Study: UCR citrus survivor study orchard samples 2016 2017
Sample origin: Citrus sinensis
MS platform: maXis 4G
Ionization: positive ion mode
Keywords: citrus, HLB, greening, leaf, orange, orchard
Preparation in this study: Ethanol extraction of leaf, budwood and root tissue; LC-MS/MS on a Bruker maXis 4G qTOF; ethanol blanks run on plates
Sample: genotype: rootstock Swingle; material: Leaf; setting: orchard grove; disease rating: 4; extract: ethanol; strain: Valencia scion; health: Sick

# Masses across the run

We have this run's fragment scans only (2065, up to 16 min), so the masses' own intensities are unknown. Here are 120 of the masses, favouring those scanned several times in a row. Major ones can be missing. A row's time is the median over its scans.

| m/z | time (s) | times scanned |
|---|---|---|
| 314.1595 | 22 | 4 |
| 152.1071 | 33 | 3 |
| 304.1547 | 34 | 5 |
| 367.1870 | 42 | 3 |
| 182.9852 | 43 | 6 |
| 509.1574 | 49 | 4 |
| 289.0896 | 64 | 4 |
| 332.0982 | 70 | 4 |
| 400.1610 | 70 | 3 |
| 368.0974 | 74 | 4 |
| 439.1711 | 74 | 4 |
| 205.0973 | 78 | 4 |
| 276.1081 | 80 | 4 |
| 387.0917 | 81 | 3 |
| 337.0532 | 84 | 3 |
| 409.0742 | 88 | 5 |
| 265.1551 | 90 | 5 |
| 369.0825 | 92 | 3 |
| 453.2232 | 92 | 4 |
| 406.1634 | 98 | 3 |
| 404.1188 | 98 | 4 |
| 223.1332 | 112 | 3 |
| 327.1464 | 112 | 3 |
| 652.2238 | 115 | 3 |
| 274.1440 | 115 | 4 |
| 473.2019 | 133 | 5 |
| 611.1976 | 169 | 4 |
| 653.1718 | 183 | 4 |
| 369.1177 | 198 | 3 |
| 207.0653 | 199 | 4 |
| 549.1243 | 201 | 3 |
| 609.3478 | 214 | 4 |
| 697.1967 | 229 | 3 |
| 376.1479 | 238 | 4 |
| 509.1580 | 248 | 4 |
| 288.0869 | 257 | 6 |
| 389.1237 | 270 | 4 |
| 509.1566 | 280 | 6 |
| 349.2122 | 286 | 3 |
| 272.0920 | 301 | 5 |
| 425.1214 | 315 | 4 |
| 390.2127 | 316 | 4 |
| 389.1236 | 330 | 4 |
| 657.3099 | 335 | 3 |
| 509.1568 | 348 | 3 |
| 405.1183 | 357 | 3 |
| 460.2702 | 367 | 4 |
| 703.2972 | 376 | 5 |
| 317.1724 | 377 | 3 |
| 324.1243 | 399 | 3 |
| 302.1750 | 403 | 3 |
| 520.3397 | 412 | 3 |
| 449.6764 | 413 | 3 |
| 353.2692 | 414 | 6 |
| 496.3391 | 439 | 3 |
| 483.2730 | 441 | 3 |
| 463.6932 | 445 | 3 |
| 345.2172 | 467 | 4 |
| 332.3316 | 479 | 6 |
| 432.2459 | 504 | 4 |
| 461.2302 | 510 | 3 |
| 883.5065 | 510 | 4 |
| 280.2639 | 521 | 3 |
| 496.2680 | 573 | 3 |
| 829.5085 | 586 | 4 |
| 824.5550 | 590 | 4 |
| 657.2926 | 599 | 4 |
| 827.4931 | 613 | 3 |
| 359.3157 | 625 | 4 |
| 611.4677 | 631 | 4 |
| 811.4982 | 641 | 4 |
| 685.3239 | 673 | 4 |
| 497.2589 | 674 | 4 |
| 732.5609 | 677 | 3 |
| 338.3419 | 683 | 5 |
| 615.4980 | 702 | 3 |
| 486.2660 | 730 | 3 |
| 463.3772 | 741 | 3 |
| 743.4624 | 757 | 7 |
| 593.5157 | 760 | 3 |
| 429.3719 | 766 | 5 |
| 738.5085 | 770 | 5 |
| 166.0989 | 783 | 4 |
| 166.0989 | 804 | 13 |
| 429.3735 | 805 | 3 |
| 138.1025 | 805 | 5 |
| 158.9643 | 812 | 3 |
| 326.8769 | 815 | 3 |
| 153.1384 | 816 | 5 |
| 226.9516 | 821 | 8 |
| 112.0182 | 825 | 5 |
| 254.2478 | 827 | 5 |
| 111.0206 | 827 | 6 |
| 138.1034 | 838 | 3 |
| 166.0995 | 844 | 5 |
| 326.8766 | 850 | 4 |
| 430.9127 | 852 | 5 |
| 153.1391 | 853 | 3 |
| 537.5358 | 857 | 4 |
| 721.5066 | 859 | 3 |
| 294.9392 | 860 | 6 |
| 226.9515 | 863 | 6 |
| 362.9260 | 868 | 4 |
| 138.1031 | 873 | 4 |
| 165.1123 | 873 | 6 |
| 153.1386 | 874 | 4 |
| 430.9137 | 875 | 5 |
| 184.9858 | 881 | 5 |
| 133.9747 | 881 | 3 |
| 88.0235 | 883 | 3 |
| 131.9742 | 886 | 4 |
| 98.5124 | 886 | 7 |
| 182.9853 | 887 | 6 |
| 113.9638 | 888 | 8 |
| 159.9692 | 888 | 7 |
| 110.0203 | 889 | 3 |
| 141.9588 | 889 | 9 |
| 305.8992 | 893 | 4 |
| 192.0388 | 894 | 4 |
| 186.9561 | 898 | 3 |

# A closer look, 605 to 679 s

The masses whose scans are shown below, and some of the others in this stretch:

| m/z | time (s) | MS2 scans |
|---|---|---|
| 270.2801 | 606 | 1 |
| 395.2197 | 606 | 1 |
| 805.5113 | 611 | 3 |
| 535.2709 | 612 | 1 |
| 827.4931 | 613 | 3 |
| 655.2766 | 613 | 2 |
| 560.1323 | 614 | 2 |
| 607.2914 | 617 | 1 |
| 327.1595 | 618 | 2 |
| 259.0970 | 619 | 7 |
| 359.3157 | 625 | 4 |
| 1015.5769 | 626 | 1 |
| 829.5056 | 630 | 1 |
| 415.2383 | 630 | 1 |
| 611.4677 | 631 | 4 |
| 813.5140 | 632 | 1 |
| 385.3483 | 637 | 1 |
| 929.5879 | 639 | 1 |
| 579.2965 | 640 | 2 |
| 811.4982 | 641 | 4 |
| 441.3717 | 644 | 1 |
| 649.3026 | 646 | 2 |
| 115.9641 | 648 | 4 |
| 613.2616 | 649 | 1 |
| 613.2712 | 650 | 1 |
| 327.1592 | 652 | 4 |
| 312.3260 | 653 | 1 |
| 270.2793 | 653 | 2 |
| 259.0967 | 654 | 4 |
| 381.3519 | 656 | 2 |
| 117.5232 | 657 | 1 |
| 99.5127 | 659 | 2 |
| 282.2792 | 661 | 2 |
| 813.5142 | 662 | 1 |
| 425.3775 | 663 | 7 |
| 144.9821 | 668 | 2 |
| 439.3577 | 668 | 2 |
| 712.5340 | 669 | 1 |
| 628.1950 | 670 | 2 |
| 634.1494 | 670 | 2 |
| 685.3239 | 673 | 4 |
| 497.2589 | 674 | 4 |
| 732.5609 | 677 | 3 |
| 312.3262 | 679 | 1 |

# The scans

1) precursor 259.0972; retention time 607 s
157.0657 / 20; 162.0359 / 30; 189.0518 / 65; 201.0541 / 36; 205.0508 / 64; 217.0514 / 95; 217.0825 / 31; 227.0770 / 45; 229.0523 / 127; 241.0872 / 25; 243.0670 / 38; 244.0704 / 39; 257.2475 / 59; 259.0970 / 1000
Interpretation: Ion formula C15H15O4+; adduct and structure open.

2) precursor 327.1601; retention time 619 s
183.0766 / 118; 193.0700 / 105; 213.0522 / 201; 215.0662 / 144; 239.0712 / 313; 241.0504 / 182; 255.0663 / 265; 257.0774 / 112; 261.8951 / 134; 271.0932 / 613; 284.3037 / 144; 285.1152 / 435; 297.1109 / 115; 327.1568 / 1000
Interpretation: Ion formula probably C20H23O4+. Much of the strong signal is not assigned to this ion.

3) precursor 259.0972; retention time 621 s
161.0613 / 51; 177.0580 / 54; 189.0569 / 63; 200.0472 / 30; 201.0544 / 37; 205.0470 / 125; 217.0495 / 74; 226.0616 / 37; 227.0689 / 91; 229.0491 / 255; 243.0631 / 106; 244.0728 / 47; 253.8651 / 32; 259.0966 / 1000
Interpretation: Ion C15H15O4+, likely [M+H]+ of C15H14O4; structure open. Confidence 0.74.
Peak assignments:
  201.0544 C12H9O3+ (C3H6O lost)
  217.0495 C12H9O4+ (C3H6 lost)
  227.0689 C14H11O3+ (CH4O lost)
  229.0491 C13H9O4+ (C2H6 lost)
  243.0631 C14H11O4+ (CH4 lost)
  259.0966 precursor

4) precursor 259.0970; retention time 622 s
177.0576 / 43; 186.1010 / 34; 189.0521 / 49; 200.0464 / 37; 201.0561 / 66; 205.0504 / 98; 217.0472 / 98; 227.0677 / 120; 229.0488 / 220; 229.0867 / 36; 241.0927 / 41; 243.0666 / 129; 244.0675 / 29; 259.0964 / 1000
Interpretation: Ion formula C15H15O4+; adduct and structure open. A better scan would help confirm this. Confidence 0.98.
Peak assignments:
  201.0561 C12H9O3+ (C3H6O lost)
  205.0504 C11H9O4+ (C4H6 lost)
  229.0488 C13H9O4+ (C2H6 lost)
  229.0867 C14H13O3+ (CH2O lost)
  243.0666 C14H11O4+ (CH4 lost)
  259.0964 precursor

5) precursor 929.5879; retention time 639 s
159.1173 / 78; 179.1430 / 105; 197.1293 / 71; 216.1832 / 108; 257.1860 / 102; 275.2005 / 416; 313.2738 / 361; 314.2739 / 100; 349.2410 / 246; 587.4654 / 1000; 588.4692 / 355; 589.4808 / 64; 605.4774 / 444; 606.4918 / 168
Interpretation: Losses from the precursor: C12H20O10 to 605.4774. Small ions: 159.1173 C12H15+. Formula: undetermined. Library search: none.

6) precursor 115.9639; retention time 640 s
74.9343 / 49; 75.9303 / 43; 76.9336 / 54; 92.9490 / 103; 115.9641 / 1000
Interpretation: Likely inorganic or metal-containing ion. A better scan would help confirm this. Confidence 0.75.

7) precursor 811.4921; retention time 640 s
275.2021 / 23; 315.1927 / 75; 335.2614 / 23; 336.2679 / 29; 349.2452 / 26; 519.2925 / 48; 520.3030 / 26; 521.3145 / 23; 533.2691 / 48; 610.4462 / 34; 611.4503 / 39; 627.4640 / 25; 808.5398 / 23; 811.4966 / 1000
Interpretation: Formula: undetermined. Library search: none.

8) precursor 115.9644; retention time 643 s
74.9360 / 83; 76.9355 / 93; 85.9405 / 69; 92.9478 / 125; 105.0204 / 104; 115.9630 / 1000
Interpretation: Likely inorganic or metal-containing ion. A better scan would help confirm this. Confidence 0.75.

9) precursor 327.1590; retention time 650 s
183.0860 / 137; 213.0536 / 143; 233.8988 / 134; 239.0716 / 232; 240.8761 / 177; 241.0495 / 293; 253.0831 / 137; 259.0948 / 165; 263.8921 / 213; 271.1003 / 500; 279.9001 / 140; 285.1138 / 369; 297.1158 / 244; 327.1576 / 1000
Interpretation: Ion formula probably C20H23O4+.

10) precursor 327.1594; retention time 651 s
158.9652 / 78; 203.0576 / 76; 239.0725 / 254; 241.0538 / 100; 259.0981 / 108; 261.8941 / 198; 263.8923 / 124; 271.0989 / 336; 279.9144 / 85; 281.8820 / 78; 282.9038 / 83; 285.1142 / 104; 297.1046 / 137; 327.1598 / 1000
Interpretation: Ion formula probably C20H23O4+.

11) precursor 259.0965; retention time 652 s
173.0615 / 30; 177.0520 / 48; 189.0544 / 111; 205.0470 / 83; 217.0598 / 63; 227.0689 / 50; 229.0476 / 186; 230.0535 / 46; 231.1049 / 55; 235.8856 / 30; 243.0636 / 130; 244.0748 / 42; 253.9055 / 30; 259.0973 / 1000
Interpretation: Ion formula C15H15O4+; adduct and structure open.

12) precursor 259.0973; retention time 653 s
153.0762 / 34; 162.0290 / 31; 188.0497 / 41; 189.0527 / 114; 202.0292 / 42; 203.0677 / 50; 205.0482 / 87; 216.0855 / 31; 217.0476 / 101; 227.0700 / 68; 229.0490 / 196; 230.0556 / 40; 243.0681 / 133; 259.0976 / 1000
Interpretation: Ion C15H15O4+, likely [M+H]+ of C15H14O4; structure open.

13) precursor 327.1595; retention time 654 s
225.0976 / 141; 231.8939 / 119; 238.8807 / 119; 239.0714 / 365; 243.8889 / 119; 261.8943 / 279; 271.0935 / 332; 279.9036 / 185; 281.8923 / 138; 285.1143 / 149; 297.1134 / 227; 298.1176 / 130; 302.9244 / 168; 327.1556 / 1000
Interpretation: Ion formula probably C20H23O4+.

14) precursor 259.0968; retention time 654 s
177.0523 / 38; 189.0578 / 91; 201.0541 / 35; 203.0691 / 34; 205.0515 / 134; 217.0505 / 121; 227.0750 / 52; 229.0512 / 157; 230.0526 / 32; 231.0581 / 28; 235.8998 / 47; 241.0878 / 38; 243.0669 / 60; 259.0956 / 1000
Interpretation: Tentatively Ptaeroxylin, CC1=CCc2c(cc3oc(C)cc(=O)c3c2O)OC1 or a related isomer (C15H14O4, [M+H]+).

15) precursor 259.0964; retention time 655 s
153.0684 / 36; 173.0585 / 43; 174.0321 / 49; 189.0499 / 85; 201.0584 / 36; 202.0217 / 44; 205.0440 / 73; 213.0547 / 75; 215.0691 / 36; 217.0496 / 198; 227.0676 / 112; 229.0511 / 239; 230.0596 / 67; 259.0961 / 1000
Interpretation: Ion formula C15H15O4+; adduct and structure open. Confidence 1.00.
Peak assignments:
  153.0684 C12H9+
  173.0585 C11H9O2+ (C4H6O2 lost)
  213.0547 C13H9O3+ (C2H6O lost)
  215.0691 C13H11O3+ (C2H4O lost)
  217.0496 C12H9O4+ (C3H6 lost)
  229.0511 C13H9O4+ (C2H6 lost)
  259.0961 precursor
Candidates for C15H14O4 [M+H]+, with the chance of each:
  5-Methoxyseselin, COc1cc2c(c3oc(=O)ccc13)C=CC(C)(C)O2, p=0.07
  Alloxanthoxyletin, COc1cc2oc(=O)ccc2c2c1C=CC(C)(C)O2, p=0.05
  Luvangetin, COc1c2c(cc3ccc(=O)oc13)C=CC(C)(C)O2, p=0.03
  Xanthoxyletin, COc1c2c(cc3oc(=O)ccc13)OC(C)(C)C=C2, p=0.03
  other, p=0.82

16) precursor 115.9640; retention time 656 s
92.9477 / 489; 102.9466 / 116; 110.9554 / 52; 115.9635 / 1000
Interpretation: Likely inorganic or metal-containing ion. Confidence 0.80.

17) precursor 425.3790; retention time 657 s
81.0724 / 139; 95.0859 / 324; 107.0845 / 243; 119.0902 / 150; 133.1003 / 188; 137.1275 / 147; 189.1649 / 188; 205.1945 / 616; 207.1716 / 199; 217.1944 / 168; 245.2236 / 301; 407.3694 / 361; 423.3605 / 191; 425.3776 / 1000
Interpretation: Ion formula C30H49O+; adduct and structure open.

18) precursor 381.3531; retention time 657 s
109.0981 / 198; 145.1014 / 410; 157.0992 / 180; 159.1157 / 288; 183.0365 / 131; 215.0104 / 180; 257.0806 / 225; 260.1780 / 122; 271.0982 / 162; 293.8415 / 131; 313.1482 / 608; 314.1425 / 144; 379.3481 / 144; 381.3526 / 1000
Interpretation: Ion formula probably C28H45+. A better scan would help confirm this. Much of the strong signal is not assigned to this ion.

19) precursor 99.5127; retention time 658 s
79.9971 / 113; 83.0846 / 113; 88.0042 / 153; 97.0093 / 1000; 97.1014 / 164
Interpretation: Formula: undetermined. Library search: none.

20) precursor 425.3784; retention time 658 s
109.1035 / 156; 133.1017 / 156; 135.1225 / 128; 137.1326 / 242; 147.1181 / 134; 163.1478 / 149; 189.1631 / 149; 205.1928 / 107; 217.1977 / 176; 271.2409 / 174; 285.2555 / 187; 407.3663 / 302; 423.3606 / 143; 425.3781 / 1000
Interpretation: Ion formula C30H49O+; adduct and structure open.

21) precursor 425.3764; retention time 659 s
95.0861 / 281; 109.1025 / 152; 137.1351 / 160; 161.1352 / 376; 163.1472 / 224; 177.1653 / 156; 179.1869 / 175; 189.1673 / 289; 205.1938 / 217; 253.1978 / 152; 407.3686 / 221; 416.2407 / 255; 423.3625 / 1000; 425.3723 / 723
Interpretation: Small ions: 109.1025 C8H13+, 95.0861 C7H11+. Formula: undetermined. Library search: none.

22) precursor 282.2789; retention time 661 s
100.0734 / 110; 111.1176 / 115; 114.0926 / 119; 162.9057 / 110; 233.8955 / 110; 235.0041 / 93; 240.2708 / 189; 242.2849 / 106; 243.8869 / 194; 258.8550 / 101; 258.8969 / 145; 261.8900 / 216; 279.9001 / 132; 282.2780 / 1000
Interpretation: Ion formula probably C18H36NO+.

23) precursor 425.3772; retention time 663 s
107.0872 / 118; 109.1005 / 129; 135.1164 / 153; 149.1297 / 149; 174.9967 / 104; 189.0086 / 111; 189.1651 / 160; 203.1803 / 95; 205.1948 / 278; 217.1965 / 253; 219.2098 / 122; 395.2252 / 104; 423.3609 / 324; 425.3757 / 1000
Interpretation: Ion formula C30H49O+; adduct and structure open.

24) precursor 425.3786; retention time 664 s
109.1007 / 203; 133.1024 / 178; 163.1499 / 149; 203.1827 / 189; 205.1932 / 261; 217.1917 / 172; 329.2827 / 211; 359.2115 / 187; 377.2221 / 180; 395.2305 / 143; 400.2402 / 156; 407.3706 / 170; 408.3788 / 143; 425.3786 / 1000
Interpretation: Ion formula C30H49O+; adduct and structure open.

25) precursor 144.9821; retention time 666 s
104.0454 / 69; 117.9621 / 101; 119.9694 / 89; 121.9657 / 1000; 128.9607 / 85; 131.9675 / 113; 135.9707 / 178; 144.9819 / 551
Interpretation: Ion formula probably C5H2N2NaS+. A better scan would help confirm this. Much of the strong signal is not assigned to this ion.

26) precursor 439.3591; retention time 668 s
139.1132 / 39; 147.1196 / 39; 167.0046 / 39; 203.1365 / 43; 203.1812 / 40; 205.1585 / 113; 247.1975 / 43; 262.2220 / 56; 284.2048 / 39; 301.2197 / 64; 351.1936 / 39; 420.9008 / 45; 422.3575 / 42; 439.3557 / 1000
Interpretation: Ion formula probably C30H47O2+.

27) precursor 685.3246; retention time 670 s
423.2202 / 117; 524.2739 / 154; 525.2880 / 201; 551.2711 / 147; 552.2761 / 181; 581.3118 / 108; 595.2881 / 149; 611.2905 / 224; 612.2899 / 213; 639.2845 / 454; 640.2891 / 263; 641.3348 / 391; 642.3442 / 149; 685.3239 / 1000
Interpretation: Losses from the precursor: CO2 to 641.3348, C2H6O to 639.2845. Formula: undetermined. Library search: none.

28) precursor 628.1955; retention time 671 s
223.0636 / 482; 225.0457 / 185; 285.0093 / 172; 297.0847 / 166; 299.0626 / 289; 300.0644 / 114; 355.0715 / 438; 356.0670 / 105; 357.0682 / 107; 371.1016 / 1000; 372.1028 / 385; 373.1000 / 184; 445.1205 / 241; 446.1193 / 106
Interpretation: Likely siloxane background ion. Confidence 0.95.

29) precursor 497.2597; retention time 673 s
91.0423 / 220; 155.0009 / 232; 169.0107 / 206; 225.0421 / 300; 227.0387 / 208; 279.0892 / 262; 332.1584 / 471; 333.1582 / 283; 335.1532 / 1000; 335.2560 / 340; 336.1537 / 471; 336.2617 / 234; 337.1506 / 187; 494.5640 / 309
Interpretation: Formula: undetermined. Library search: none.

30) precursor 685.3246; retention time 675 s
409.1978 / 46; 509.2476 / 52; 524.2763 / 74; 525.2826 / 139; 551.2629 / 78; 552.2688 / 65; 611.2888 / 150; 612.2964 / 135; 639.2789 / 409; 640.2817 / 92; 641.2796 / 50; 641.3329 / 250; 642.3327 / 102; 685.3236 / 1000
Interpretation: Losses from the precursor: CO2 to 641.3329, C2H6O to 639.2789. Formula: undetermined. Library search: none.

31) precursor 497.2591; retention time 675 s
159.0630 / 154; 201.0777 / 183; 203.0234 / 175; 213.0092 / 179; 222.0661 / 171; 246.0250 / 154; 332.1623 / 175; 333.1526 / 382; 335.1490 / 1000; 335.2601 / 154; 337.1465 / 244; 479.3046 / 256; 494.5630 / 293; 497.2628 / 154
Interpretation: Formula: undetermined. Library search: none.

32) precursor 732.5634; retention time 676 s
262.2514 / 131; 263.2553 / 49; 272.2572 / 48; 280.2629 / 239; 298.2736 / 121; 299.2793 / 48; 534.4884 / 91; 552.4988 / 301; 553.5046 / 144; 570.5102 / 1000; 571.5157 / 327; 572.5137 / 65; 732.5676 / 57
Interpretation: Ion C40H78NO10+, likely [M+H]+ of C40H77NO10; structure open. Confidence 0.95. Likely class: Sphingolipids.
Peak assignments:
  262.2514 C18H32N+
  272.2572 C16H34NO2+
  280.2629 C18H34NO+
  298.2736 C18H36NO2+
  534.4884 C34H64NO3+
  552.4988 C34H66NO4+
  570.5102 C34H68NO5+
  732.5676 precursor

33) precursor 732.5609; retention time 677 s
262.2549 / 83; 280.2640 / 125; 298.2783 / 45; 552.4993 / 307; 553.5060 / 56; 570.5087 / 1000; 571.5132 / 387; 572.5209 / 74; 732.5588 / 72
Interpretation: Ion C40H78NO10+, likely [M+H]+ of C40H77NO10; structure open. Confidence 0.99. Likely class: Sphingolipids.
Peak assignments:
  280.2640 C18H34NO+
  552.4993 C34H66NO4+
  570.5087 C34H68NO5+
  572.5209 C34H70NO5+
  732.5588 precursor

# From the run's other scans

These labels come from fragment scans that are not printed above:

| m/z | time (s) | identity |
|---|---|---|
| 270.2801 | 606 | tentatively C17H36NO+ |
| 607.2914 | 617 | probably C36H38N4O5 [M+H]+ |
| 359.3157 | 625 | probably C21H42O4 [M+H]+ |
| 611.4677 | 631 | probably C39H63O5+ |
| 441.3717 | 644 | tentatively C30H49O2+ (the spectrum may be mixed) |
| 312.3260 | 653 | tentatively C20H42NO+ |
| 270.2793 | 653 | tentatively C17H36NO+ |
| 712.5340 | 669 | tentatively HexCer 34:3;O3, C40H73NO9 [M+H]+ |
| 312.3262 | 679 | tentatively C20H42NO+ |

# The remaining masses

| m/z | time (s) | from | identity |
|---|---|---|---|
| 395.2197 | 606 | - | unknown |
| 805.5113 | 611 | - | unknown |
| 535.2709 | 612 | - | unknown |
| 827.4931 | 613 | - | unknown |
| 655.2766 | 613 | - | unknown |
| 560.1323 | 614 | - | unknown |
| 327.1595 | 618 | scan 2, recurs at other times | tentatively C20H23O4+ (the spectrum may be mixed) (perhaps background, or a peak's tail) |
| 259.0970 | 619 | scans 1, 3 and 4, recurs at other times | probably C15H14O4 [M+H]+ (perhaps background, or a peak's tail) |
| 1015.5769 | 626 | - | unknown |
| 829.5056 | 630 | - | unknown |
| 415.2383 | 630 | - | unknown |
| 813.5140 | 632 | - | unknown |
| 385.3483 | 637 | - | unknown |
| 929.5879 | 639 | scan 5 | unknown |
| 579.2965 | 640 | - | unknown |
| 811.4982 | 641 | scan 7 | unknown |
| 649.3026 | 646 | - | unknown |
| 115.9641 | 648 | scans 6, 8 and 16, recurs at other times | probably an inorganic or metal-containing ion (perhaps background, or a peak's tail) |
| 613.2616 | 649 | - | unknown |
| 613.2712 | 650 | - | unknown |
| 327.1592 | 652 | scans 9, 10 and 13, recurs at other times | tentatively C20H23O4+ (perhaps background, or a peak's tail) |
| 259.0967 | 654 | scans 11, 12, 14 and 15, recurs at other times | tentatively Ptaeroxylin or an isomer, C15H14O4 [M+H]+ (perhaps background, or a peak's tail) |
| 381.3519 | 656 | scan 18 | tentatively C28H45+ (the spectrum may be mixed) |
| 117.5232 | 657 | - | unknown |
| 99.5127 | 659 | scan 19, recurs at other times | unknown (perhaps background, or a peak's tail) |
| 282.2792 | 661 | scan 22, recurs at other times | tentatively C18H36NO+ (perhaps background, or a peak's tail) |
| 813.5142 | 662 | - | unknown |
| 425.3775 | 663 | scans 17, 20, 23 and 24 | probably C30H49O+ |
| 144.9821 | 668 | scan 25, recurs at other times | tentatively C5H2N2NaS+ (the spectrum may be mixed) (perhaps background, or a peak's tail) |
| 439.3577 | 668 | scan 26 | tentatively C30H47O2+ |
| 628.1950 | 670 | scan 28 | probably a siloxane background ion |
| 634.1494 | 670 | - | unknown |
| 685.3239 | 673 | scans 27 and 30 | unknown |
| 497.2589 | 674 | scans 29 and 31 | unknown |
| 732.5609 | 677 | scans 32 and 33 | probably C40H77NO10 [M+H]+ |